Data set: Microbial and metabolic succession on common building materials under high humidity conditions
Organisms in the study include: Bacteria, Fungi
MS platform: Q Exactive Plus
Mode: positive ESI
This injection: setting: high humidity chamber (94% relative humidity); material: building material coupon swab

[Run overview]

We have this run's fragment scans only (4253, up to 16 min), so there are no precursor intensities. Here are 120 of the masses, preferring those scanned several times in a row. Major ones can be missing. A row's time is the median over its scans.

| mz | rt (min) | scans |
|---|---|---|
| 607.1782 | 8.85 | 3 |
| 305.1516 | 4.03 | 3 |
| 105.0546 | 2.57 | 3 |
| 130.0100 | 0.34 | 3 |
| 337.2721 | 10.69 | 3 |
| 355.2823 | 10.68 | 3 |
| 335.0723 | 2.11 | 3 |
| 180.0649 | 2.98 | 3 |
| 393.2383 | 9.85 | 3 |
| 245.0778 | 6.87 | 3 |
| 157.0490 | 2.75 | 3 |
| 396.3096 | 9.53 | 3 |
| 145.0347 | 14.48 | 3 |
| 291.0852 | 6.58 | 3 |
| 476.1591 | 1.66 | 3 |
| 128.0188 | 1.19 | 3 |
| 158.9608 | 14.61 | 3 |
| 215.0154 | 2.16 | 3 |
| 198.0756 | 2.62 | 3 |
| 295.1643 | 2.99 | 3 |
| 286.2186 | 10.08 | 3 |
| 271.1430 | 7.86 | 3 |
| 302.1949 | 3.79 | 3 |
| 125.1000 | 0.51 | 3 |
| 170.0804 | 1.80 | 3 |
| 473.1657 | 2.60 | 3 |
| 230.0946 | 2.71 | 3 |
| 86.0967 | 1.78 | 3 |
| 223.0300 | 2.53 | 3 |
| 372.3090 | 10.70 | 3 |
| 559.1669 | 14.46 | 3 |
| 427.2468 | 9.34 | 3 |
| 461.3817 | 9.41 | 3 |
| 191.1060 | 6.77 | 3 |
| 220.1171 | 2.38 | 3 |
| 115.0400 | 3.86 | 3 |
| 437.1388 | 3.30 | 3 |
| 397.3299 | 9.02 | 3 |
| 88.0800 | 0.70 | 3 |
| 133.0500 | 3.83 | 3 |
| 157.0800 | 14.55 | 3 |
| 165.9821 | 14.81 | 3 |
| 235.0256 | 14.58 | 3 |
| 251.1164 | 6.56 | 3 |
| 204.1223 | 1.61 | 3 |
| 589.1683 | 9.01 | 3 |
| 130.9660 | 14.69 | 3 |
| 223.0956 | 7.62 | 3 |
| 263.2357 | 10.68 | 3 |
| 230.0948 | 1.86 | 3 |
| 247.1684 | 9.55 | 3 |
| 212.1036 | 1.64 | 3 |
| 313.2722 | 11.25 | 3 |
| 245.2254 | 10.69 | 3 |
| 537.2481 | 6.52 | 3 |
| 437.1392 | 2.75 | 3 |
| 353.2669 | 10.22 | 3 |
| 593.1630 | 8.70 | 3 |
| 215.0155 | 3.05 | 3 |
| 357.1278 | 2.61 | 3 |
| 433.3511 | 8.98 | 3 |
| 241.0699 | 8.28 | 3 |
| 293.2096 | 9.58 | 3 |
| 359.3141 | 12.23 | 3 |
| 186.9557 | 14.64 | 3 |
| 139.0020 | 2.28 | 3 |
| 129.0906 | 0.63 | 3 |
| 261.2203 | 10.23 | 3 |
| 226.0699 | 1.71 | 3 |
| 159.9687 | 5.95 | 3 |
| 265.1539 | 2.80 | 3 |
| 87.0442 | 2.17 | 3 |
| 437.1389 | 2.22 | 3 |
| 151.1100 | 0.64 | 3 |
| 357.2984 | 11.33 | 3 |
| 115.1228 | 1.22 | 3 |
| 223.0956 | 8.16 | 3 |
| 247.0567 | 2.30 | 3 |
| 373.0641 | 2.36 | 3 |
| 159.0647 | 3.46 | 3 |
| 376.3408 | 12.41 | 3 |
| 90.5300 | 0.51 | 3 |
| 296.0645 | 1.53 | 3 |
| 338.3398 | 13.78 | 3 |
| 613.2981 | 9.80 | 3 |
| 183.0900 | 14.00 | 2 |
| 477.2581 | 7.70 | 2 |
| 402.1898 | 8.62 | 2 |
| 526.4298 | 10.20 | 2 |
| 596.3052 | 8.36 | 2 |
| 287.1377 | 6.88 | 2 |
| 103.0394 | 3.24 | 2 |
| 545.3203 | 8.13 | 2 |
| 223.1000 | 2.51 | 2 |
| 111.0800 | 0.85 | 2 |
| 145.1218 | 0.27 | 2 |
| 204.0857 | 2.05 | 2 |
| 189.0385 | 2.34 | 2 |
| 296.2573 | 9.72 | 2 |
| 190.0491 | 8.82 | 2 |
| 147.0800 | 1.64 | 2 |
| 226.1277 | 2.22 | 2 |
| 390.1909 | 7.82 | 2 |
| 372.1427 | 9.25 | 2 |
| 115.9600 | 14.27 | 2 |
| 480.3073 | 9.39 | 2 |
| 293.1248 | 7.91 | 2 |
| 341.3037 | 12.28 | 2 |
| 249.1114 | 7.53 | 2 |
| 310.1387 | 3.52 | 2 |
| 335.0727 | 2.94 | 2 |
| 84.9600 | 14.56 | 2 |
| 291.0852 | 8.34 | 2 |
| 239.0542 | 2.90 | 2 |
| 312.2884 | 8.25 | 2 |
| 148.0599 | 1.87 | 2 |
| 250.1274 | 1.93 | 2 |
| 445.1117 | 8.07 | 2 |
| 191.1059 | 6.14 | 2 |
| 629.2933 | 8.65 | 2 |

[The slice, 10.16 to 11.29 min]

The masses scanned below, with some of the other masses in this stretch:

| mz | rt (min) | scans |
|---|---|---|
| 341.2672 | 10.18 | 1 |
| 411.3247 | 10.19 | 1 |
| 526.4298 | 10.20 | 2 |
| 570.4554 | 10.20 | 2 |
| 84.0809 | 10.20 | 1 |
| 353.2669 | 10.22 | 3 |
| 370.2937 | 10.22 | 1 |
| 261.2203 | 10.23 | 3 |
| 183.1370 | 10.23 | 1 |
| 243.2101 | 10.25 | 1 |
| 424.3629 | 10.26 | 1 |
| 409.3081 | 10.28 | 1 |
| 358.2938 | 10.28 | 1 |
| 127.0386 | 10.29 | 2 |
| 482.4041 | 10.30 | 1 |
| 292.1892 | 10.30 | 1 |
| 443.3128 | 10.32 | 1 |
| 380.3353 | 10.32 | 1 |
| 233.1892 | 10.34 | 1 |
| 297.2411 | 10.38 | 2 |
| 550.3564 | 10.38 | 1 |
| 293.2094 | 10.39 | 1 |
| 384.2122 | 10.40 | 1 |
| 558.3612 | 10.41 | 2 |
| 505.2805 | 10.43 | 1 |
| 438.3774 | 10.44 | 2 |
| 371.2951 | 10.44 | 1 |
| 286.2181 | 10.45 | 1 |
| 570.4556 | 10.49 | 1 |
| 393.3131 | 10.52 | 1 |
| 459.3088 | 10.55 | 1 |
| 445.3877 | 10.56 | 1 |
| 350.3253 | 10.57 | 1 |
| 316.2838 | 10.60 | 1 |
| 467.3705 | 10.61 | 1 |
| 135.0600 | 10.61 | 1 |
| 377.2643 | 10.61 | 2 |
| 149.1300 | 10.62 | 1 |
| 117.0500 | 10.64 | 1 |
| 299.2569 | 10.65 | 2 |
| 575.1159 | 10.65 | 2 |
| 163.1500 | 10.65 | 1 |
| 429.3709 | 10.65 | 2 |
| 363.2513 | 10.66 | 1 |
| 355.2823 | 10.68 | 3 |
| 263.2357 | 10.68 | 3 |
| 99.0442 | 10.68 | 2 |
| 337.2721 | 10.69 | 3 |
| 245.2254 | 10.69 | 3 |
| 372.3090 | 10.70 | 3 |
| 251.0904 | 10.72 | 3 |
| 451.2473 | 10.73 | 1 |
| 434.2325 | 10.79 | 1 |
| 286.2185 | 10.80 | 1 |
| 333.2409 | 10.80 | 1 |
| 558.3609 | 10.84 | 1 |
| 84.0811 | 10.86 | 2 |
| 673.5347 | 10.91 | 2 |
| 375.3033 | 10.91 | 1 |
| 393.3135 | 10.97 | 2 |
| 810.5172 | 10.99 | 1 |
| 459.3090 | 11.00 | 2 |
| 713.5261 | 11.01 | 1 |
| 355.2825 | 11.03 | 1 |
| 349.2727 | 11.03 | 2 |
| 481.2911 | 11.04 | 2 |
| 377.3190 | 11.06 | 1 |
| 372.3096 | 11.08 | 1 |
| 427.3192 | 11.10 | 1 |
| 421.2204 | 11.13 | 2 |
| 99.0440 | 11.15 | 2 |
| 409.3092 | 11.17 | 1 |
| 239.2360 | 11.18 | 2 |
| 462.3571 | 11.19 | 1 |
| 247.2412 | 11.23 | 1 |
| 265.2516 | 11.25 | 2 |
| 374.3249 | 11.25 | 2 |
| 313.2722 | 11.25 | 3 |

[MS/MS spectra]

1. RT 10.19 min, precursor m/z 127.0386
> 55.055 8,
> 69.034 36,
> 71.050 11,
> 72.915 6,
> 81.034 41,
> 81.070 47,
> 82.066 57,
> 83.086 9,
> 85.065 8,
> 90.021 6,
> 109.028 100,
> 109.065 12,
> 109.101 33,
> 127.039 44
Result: Composition C6H7O3+; not identified further. This scan alone may not settle the call. (p = 0.98).
Peak formulas, by exact mass:
  55.055 C4H7+ loss of C2O3
  69.034 C4H5O+ loss of C2H2O2
  71.050 C4H7O+ loss of C2O2
  81.034 C5H5O+ loss of CH2O2
  109.028 C6H5O2+ loss of H2O
  127.039 C6H7O3+ (precursor)

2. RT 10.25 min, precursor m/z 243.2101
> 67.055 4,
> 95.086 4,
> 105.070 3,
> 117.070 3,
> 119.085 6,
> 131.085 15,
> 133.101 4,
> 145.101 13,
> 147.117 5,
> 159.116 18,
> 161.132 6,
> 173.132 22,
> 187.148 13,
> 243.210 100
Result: Composition C18H27+; not identified further. (p = 1.00).
Peak formulas, by exact mass:
  67.055 C5H7+ loss of C13H20
  95.086 C7H11+ loss of C11H16
  105.070 C8H9+ loss of C10H18
  117.070 C9H9+ loss of C9H18
  119.085 C9H11+ loss of C9H16
  131.085 C10H11+ loss of C8H16
  133.101 C10H13+ loss of C8H14
  145.101 C11H13+ loss of C7H14
  147.117 C11H15+ loss of C7H12
  159.116 C12H15+ loss of C6H12
  161.132 C12H17+ loss of C6H10
  173.132 C13H17+ loss of C5H10
  187.148 C14H19+ loss of C4H8
  243.210 C18H27+ (precursor)

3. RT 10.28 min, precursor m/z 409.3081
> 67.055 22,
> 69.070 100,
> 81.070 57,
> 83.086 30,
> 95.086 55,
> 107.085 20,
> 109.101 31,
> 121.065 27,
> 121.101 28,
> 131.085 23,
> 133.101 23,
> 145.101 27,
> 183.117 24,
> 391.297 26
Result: Composition C28H41O2+; not identified further. (p = 1.00).
Peak formulas, by exact mass:
  67.055 C5H7+
  69.070 C5H9+
  81.070 C6H9+
  83.086 C6H11+
  95.086 C7H11+
  107.085 C8H11+
  109.101 C8H13+
  121.065 C8H9O+
  121.101 C9H13+
  131.085 C10H11+
  133.101 C10H13+
  145.101 C11H13+
  183.117 C14H15+

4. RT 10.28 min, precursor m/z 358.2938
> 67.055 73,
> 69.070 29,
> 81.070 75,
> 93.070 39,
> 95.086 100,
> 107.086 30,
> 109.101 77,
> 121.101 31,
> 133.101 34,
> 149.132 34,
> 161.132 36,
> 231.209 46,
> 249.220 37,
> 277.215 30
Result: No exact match. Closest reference: MG 18:1 ([M+NH4]+ 374.3265), shifted by -16.0313 (-CH4). Likely C20H36O4, observed as [M+NH4]+. Treat the relationship as a lead only.
Peak formulas, by exact mass:
  67.055 C5H7+
  69.070 C5H9+
  81.070 C6H9+
  93.070 C7H9+
  95.086 C7H11+
  107.086 C8H11+
  109.101 C8H13+
  121.101 C9H13+
  133.101 C10H13+
  149.132 C11H17+
  161.132 C12H17+

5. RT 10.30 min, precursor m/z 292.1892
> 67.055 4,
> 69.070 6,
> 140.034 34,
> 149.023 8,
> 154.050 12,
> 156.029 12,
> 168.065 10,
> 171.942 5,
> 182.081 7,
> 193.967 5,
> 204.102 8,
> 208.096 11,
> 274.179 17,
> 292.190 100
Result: C17H26NO3+; most likely C17H25NO3 as [M+H]+. No structure assigned. (p = 0.94).
Peak formulas, by exact mass:
  67.055 C5H7+
  69.070 C5H9+
  140.034 C6H6NO3+ loss of C11H20
  149.023 C8H5O3+ loss of C9H21N
  154.050 C7H8NO3+ loss of C10H18
  168.065 C8H10NO3+ loss of C9H16
  182.081 C9H12NO3+ loss of C8H14
  204.102 C12H14NO2+ loss of C5H12O
  208.096 C11H14NO3+ loss of C6H12
  274.179 C17H24NO2+ loss of H2O
  292.190 C17H26NO3+ (precursor)
Chance of each structure for C17H25NO3 [M+H]+:
  Fusaricide, CCC1Oc2ccn(O)c(=O)c2C2C(C)CC(C)CC12C 0.48
  Chromenopyridin A, COn1ccc2c(c1=O)C1C(C)CC(C)CC1(C)C(C)O2 0.11
  none of these 0.41

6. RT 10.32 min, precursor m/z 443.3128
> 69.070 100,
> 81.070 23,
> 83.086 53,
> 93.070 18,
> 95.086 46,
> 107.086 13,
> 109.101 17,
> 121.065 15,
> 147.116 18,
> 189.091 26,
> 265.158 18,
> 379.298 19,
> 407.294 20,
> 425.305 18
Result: Best ion formula, uncertain: C28H43O4+. (p = 0.70).
Peak formulas, by exact mass:
  69.070 C5H9+
  81.070 C6H9+
  83.086 C6H11+
  93.070 C7H9+
  95.086 C7H11+
  107.086 C8H11+
  109.101 C8H13+
  121.065 C8H9O+
  147.116 C11H15+
  189.091 C12H13O2+
  379.298 C27H39O+ loss of CH2O2 + H2O
  407.294 C28H39O2+ loss of 2 H2O
  425.305 C28H41O3+ loss of H2O

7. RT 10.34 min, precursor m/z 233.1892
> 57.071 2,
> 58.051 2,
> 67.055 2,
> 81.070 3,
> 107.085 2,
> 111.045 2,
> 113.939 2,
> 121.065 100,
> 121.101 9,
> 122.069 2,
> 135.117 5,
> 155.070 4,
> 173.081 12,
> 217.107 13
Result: Best ion formula, uncertain: C16H25O+. (p = 0.78).
Peak formulas, by exact mass:
  121.065 C8H9O+ loss of C8H16
  121.101 C9H13+ loss of C7H12O
  135.117 C10H15+ loss of C6H10O

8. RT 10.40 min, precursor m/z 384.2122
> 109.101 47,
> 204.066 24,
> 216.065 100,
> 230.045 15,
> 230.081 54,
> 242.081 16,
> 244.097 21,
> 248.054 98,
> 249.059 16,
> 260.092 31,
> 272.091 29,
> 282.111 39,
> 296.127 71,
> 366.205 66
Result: Small ions: 109.101 C8H13+. Formula: undetermined. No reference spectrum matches.

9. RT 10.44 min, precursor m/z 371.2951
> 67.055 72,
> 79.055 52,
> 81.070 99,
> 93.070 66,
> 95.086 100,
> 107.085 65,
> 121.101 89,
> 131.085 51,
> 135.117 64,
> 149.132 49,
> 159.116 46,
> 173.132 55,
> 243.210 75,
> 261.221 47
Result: Small ions: 173.132 C13H17+, 159.116 C12H15+, 149.132 C11H17+, 135.117 C10H15+, 131.085 C10H11+, 121.101 C9H13+, 107.085 C8H11+, 95.086 C7H11+, 93.070 C7H9+, 81.070 C6H9+, 79.055 C6H7+, 67.055 C5H7+. Formula: undetermined. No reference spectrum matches.

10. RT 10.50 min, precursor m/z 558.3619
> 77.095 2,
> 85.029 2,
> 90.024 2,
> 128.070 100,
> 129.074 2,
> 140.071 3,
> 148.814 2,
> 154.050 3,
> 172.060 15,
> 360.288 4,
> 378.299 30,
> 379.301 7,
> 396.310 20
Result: C29H52NO9+; most likely C29H51NO9 as [M+H]+. No structure assigned. (p = 0.99). Class: Fatty Acyls.
Peak formulas, by exact mass:
  128.070 C6H10NO2+
  172.060 C7H10NO4+
  378.299 C23H40NO3+ loss of C6H12O6
  396.310 C23H42NO4+ loss of C6H10O5

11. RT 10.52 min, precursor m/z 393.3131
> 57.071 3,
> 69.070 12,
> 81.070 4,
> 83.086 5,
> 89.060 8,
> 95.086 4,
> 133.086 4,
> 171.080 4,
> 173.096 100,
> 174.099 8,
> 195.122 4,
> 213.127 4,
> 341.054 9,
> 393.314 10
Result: Composition C28H41O+; not identified further. (p = 0.97).
Peak formulas, by exact mass:
  69.070 C5H9+
  83.086 C6H11+
  171.080 C12H11O+
  173.096 C12H13O+
  213.127 C15H17O+ loss of C13H24
  393.314 C28H41O+ (precursor)

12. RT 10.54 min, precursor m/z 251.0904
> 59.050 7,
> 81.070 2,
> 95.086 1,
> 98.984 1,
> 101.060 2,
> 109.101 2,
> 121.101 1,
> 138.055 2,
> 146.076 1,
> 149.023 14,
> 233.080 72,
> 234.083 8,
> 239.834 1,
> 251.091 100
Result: C13H15O5+; most likely C13H14O5 as [M+H]+. No structure assigned. (p = 0.95).
Peak formulas, by exact mass:
  59.050 C3H7O+ loss of C10H8O4
  149.023 C8H5O3+ loss of C5H10O2
  233.080 C13H13O4+ loss of H2O
  251.091 C13H15O5+ (precursor)
Chance of each structure for C13H14O5 [M+H]+:
  Citrinin, CC1=c2c(C)c(O)c(C(=O)O)c(O)c2=COC1C 0.29
  4-(1,3-benzodioxol-5-yl)-3,3-dimethyl-4-oxobutanoic acid, CC(C)(CC(=O)O)C(=O)c1ccc2c(c1)OCO2 0.05
  4-(1,3-benzodioxol-5-yl)-2,3-dimethyl-4-oxobutanoic acid, CC(C(=O)O)C(C)C(=O)c1ccc2c(c1)OCO2 0.05
  4-(1,3-benzodioxol-5-yl)-2,2-dimethyl-4-oxobutanoic acid, CC(C)(CC(=O)c1ccc2c(c1)OCO2)C(=O)O 0.05
  none of these 0.56

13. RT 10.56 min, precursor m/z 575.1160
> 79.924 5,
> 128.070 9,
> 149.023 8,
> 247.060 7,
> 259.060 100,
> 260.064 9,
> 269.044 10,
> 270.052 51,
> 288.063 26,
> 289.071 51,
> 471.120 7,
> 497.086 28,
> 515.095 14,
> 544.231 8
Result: Best ion formula, uncertain: C30H23O12+. (p = 0.89).
Peak formulas, by exact mass:
  149.023 C8H5O3+
  247.060 C13H11O5+
  259.060 C14H11O5+
  269.044 C15H9O5+
  270.052 C15H10O5+•
  288.063 C15H12O6+•
  289.071 C15H13O6+
  497.086 C28H17O9+ loss of C2H6O3
  515.095 C28H19O10+ loss of C2H4O2

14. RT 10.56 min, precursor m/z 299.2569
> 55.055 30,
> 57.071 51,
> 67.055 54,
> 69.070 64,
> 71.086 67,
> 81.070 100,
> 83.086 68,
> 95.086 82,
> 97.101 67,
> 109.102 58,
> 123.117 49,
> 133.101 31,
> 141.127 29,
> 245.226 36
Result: Composition C18H35O3+; not identified further. (p = 1.00). Class: Fatty Acyls.
Peak formulas, by exact mass:
  55.055 C4H7+
  57.071 C4H9+
  67.055 C5H7+
  69.070 C5H9+
  71.086 C5H11+
  81.070 C6H9+
  83.086 C6H11+
  95.086 C7H11+
  97.101 C7H13+
  109.102 C8H13+ loss of C10H22O3
  123.117 C9H15+ loss of C9H20O3
  133.101 C10H13+
  141.127 C9H17O+ loss of C9H18O2
  245.226 C18H29+ loss of 3 H2O

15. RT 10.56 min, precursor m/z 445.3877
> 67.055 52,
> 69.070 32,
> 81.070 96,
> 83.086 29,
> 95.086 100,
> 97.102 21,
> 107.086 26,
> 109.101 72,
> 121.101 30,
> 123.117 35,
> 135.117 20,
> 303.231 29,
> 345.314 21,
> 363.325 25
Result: Formula candidates: C26H53O5+, score 0.88; C27H49N4O+, score 0.09. Top candidate: [M+H]+ of C26H52O5. Under C26H53O5+: assigned product ions: 363.325 C24H43O2+, 345.314 C24H41O+, 135.117 C10H15+, 123.117 C9H15+, 121.101 C9H13+, 109.101 C8H13+, 107.086 C8H11+, 97.102 C7H13+, 95.086 C7H11+, 83.086 C6H11+, 81.070 C6H9+, 69.070 C5H9+, 67.055 C5H7+. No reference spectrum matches.

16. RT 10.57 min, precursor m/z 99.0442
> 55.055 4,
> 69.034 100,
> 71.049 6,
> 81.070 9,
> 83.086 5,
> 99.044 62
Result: Best ion formula, uncertain: C5H7O2+. (p = 0.62).
Peak formulas, by exact mass:
  55.055 C4H7+ loss of CO2
  69.034 C4H5O+ loss of CH2O
  71.049 C4H7O+ loss of CO
  99.044 C5H7O2+ (precursor)

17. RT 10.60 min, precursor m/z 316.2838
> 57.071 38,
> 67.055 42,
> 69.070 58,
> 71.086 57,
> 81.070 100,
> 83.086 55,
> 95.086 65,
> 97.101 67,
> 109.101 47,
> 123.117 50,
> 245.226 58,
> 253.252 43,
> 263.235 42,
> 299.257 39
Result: C18H38NO3+; most likely C18H34O3 as [M+NH4]+. No structure assigned. (p = 0.79).
Peak formulas, by exact mass:
  57.071 C4H9+
  67.055 C5H7+
  69.070 C5H9+
  71.086 C5H11+
  81.070 C6H9+
  83.086 C6H11+
  95.086 C7H11+
  97.101 C7H13+
  109.101 C8H13+
  123.117 C9H15+
  245.226 C18H29+
  253.252 C17H33O+ loss of CH5NO2

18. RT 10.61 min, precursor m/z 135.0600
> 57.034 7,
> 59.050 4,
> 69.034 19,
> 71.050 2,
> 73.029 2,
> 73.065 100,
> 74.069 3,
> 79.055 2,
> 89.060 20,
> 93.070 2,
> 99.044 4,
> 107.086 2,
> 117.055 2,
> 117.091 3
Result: Small ions: 73.065 C4H9O+. Formula: undetermined. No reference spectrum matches.

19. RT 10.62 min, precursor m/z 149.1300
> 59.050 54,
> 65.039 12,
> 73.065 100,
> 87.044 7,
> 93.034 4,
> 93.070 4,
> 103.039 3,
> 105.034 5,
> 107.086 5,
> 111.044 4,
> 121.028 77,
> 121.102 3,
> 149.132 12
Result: Small ions: 73.065 C4H9O+. Formula: undetermined. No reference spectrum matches.

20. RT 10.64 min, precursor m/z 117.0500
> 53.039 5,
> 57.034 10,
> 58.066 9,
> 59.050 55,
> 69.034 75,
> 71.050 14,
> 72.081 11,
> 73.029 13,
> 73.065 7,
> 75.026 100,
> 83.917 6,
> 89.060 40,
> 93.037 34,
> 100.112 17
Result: Small ions: 58.066 C3H8N+, 53.039 C4H5+. Formula: undetermined. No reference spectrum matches.

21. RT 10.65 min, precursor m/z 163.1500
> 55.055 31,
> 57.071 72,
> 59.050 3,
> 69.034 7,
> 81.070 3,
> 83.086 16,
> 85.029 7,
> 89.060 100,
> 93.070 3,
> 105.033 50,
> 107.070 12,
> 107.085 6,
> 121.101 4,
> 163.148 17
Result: Small ions: 83.086 C6H11+, 57.071 C4H9+, 55.055 C4H7+. Formula: undetermined. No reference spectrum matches.

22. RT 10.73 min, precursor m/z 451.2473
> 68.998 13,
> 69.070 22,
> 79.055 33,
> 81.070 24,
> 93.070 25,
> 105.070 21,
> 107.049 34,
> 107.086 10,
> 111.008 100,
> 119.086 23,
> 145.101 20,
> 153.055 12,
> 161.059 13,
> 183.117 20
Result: Small ions: 153.055 C8H9O3+, 145.101 C11H13+, 119.086 C9H11+, 111.008 C5H3O3+, 107.086 C8H11+, 107.049 C7H7O+, 105.070 C8H9+, 93.070 C7H9+, 81.070 C6H9+, 79.055 C6H7+, 69.070 C5H9+. Formula candidates: C28H35O5+, score 0.43. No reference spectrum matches.

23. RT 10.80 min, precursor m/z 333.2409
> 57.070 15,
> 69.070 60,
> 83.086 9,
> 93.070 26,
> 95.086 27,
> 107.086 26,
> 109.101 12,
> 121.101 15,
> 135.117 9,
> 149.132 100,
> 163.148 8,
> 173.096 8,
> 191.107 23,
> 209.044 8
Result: C21H33O3+; most likely C21H32O3 as [M+H]+. No structure assigned. (p = 0.78).
Peak formulas, by exact mass:
  57.070 C4H9+
  69.070 C5H9+
  83.086 C6H11+
  93.070 C7H9+
  95.086 C7H11+
  107.086 C8H11+
  109.101 C8H13+
  121.101 C9H13+
  135.117 C10H15+ loss of C11H18O3
  149.132 C11H17+ loss of C10H16O3
  163.148 C12H19+ loss of C9H14O3
  173.096 C12H13O+ loss of C9H20O2
  191.107 C12H15O2+ loss of C9H18O
Chance of each structure for C21H32O3 [M+H]+:
  Demethylincisterol A3, CC(C)C(C)C=CC(C)C1CCC2C3=CC(=O)OC3(O)CCC21C 0.33
  Camphosterol A, CC(C=CC(C)C1CCC2C3=CC(=O)OC3CCC21C)C(C)CO 0.12
  Fusariumin C, CCC(C)C(C)C=CC(C)C1CCC2=C(C(=O)O)C(=O)CCC21C 0.05
  Fusosteride A, CC(C)C(C)C=CC(C)C1CCC2=C(CC(=O)O)C(=O)CCC21C 0.05
  none of these 0.45

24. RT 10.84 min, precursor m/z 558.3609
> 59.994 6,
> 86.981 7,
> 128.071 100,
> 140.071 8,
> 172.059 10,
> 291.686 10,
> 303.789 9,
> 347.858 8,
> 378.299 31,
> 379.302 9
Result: Neutral losses: C6H12O6 to 378.299. Small ions: 140.071 C7H10NO2+, 128.071 C6H10NO2+. Formula: undetermined. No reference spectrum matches.

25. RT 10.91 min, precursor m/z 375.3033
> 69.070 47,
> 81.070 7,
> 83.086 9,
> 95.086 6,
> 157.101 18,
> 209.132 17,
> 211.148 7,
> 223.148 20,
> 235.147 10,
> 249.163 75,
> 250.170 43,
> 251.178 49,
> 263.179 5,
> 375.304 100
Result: Composition C28H39+; not identified further. (p = 1.00).
Peak formulas, by exact mass:
  69.070 C5H9+
  81.070 C6H9+
  83.086 C6H11+
  95.086 C7H11+
  157.101 C12H13+
  209.132 C16H17+ loss of C12H22
  211.148 C16H19+ loss of C12H20
  223.148 C17H19+ loss of C11H20
  235.147 C18H19+ loss of C10H20
  249.163 C19H21+ loss of C9H18
  263.179 C20H23+ loss of C8H16
  375.304 C28H39+ (precursor)

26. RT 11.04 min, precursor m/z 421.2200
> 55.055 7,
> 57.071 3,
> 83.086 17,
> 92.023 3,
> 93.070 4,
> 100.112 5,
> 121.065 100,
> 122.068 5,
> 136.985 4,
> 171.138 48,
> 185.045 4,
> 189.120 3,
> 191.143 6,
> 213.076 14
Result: Best ion formula, uncertain: C23H33O7+. (p = 0.53).
Peak formulas, by exact mass:
  55.055 C4H7+
  83.086 C6H11+
  93.070 C7H9+
  121.065 C8H9O+
  171.138 C10H19O2+
  185.045 C8H9O5+
  191.143 C13H19O+
  213.076 C10H13O5+

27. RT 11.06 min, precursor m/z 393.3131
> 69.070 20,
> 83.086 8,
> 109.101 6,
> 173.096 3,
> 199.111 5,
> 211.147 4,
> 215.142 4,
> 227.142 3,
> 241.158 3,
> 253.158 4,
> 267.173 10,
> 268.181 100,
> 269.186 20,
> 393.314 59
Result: Composition C28H41O+; not identified further. (p = 0.95).
Peak formulas, by exact mass:
  69.070 C5H9+
  83.086 C6H11+
  109.101 C8H13+
  199.111 C14H15O+ loss of C14H26
  211.147 C16H19+ loss of C12H22O
  267.173 C19H23O+ loss of C9H18
  268.181 C19H24O+•
  393.314 C28H41O+ (precursor)

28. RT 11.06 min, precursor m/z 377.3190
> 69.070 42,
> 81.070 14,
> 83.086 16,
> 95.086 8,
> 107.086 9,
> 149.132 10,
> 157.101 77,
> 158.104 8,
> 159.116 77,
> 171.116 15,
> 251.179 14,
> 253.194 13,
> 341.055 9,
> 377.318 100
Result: Composition C28H41+; not identified further. (p = 0.99).
Peak formulas, by exact mass:
  69.070 C5H9+
  81.070 C6H9+
  83.086 C6H11+
  95.086 C7H11+
  107.086 C8H11+
  149.132 C11H17+
  157.101 C12H13+
  159.116 C12H15+
  171.116 C13H15+
  251.179 C19H23+ loss of C9H18
  377.318 C28H41+ (precursor)
Chance of each structure for C28H44O2 [M+H-2H2O]+:
  CC1=C(C=CC2=CCCC3(C)C2CCC3C(C)C=CC(C)C(C)C)CC(O)CC1O 0.06
  CC(C)C(C)C=CC(C)C1CCC2C3=C(CCC21C)C1(C)CCC(O)CC1(O)C=C3 (in silico) 0.05
  none of these 0.89

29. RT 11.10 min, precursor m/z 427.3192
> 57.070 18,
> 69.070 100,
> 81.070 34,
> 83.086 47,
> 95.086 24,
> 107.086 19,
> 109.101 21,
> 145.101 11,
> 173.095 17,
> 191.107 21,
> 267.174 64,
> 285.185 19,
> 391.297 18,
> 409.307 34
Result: Composition C28H43O3+; not identified further. (p = 1.00). Class: Steroids and steroid derivatives.
Peak formulas, by exact mass:
  57.070 C4H9+
  69.070 C5H9+
  81.070 C6H9+
  83.086 C6H11+
  95.086 C7H11+
  107.086 C8H11+
  109.101 C8H13+
  145.101 C11H13+
  173.095 C12H13O+
  191.107 C12H15O2+
  267.174 C19H23O+ loss of C9H20O2
  285.185 C19H25O2+ loss of C9H18O

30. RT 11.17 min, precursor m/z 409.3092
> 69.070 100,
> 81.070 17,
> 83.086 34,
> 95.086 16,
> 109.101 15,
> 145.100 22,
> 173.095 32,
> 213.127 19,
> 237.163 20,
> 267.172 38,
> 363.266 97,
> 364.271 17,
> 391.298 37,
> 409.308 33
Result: Composition C28H41O2+; not identified further. (p = 1.00). Class: Steroids and steroid derivatives.
Peak formulas, by exact mass:
  69.070 C5H9+
  81.070 C6H9+
  83.086 C6H11+
  95.086 C7H11+
  109.101 C8H13+
  145.100 C11H13+
  173.095 C12H13O+
  213.127 C15H17O+ loss of C13H24O
  237.163 C18H21+ loss of C10H20O2
  391.298 C28H39O+ loss of H2O
  409.308 C28H41O2+ (precursor)

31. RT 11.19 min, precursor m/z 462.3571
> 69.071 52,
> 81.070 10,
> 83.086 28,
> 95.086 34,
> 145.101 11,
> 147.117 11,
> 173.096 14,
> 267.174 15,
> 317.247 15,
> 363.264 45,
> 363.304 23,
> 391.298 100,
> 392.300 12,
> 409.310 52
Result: Best ion formula, uncertain: C28H48NO4+. (p = 0.59).
Peak formulas, by exact mass:
  69.071 C5H9+
  81.070 C6H9+
  83.086 C6H11+
  95.086 C7H11+
  145.101 C11H13+
  147.117 C11H15+
  173.096 C12H13O+
  317.247 C21H33O2+ loss of C7H15NO2
  363.304 C27H39+
  391.298 C28H39O+
  409.310 C28H41O2+ loss of 2 H2O + NH3

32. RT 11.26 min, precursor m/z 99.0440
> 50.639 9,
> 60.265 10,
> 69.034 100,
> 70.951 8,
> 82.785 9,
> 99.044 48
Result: Composition C5H7O2+; not identified further. This scan alone may not settle the call. (p = 0.93).
Peak formulas, by exact mass:
  69.034 C4H5O+ loss of CH2O
  99.044 C5H7O2+ (precursor)

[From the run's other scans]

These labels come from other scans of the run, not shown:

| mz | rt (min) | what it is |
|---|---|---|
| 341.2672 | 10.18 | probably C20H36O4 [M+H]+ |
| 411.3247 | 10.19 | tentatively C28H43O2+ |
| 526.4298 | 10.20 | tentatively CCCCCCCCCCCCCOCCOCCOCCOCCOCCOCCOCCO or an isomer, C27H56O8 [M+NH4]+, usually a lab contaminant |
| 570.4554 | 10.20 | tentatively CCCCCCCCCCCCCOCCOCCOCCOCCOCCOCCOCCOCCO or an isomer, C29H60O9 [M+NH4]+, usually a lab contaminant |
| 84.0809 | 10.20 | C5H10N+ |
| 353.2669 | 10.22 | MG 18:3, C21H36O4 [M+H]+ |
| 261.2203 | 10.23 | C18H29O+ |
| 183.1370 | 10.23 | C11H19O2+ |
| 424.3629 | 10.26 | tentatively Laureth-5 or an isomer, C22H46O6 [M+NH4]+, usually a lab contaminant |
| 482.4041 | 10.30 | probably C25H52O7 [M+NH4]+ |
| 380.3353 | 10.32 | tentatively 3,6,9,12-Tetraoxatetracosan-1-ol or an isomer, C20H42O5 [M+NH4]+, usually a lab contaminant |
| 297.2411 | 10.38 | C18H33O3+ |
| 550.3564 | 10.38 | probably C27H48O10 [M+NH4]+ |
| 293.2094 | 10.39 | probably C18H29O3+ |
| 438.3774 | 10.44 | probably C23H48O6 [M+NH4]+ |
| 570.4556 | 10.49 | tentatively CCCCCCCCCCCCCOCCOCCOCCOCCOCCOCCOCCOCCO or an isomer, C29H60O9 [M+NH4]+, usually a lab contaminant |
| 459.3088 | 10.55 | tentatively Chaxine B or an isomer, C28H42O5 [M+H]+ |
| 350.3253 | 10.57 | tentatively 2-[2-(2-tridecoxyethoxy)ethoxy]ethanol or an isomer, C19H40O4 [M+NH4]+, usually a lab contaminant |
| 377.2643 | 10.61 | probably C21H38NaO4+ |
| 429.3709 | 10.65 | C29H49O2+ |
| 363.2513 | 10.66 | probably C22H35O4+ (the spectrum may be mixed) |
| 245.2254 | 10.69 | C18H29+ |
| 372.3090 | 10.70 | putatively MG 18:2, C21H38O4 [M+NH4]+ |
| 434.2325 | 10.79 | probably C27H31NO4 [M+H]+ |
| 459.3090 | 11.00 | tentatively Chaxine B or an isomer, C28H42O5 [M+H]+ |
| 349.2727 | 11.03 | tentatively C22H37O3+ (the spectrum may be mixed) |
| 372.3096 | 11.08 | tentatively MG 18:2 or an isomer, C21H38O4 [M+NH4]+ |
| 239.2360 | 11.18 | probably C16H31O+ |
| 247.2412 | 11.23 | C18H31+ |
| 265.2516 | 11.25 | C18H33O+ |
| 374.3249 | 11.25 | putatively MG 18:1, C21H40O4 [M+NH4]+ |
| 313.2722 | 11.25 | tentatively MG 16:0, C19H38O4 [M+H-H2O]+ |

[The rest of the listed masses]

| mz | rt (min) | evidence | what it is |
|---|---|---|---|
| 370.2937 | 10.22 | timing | probably [M+NH4]+ of the molecule that gives 353.2669 (MG 18:3) |
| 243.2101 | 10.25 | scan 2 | C18H27+ |
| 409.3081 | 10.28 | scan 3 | C28H41O2+ |
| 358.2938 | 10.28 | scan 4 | probably C20H36O4 [M+NH4]+ |
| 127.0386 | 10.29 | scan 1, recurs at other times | probably C6H7O3+ (perhaps background, or a peak's tail) |
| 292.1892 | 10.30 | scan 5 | probably C17H25NO3 [M+H]+ |
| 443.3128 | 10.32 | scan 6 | tentatively C28H43O4+ |
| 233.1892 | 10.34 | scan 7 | tentatively C16H25O+ |
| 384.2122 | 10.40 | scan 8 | not assigned |
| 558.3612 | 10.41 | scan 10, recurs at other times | probably C29H51NO9 [M+H]+ (perhaps background, or a peak's tail) |
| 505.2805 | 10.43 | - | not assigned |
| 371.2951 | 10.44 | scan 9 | not assigned |
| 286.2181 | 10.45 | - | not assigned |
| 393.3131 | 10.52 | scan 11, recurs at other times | C28H41O+ (perhaps background, or a peak's tail) |
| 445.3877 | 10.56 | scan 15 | not assigned |
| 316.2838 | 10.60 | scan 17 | probably C18H34O3 [M+NH4]+ |
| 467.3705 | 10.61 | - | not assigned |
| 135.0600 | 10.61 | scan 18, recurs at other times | not assigned (perhaps background, or a peak's tail) |
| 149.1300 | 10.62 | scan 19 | not assigned |
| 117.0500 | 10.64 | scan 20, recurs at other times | not assigned (perhaps background, or a peak's tail) |
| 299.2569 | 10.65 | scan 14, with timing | probably [M+H]+ of the molecule that gives 316.2838 (C18H34O3) |
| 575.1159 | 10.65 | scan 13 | tentatively C30H23O12+ |
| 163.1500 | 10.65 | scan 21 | not assigned |
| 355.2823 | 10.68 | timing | probably [M+H]+ of the molecule that gives 372.3090 (putatively MG 18:2) |
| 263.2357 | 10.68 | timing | probably [M+H-2H2O]+ of the molecule that gives 316.2838 (C18H34O3) |
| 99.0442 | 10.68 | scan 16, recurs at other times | tentatively C5H7O2+ (perhaps background, or a peak's tail) |
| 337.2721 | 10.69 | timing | probably [M+H-H2O]+ of the molecule that gives 372.3090 (putatively MG 18:2) |
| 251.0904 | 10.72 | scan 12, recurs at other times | probably C13H14O5 [M+H]+ (perhaps background, or a peak's tail) |
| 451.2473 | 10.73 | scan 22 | not assigned |
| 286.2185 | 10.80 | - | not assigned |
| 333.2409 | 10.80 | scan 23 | probably C21H32O3 [M+H]+ |
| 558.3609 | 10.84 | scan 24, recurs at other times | not assigned (perhaps background, or a peak's tail) |
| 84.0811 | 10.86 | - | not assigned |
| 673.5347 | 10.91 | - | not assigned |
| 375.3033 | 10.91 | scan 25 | C28H39+ |
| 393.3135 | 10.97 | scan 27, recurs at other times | C28H41O+ (perhaps background, or a peak's tail) |
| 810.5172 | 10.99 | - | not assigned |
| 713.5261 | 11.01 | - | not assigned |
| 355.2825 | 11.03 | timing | probably [M+H]+ of the molecule that gives 372.3096 (tentatively MG 18:2 or an isomer) |
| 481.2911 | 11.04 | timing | probably [M+Na]+ of the molecule that gives 459.3090 (tentatively Chaxine B or an isomer) |
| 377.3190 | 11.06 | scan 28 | C28H41+ |
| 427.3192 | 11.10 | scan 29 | C28H43O3+ |
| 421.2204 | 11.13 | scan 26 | tentatively C23H33O7+ |
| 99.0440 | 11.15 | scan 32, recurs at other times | probably C5H7O2+ (perhaps background, or a peak's tail) |
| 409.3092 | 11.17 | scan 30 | C28H41O2+ |
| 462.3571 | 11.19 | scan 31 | tentatively C28H48NO4+ |

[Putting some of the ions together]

- At 10.22 min, 2 masses probably come from one molecule, MG 18:3 (C21H36O4): 353.2669 [M+H]+ and 370.2937 [M+NH4]+.
- At 10.60 min, 3 masses probably come from one molecule, C18H34O3: 316.2838 [M+NH4]+, 299.2569 [M+H]+ and 263.2357 [M+H-2H2O]+.
- At 10.70 min, 3 masses probably come from one molecule, putatively MG 18:2 (C21H38O4): 372.3090 [M+NH4]+, 355.2823 [M+H]+ and 337.2721 [M+H-H2O]+.
- At 11.00 min, 2 masses probably come from one molecule, tentatively Chaxine B or an isomer (C28H42O5): 459.3090 [M+H]+ and 481.2911 [M+Na]+.
- At 11.08 min, 2 masses probably come from one molecule, tentatively MG 18:2 or an isomer (C21H38O4): 372.3096 [M+NH4]+ and 355.2825 [M+H]+.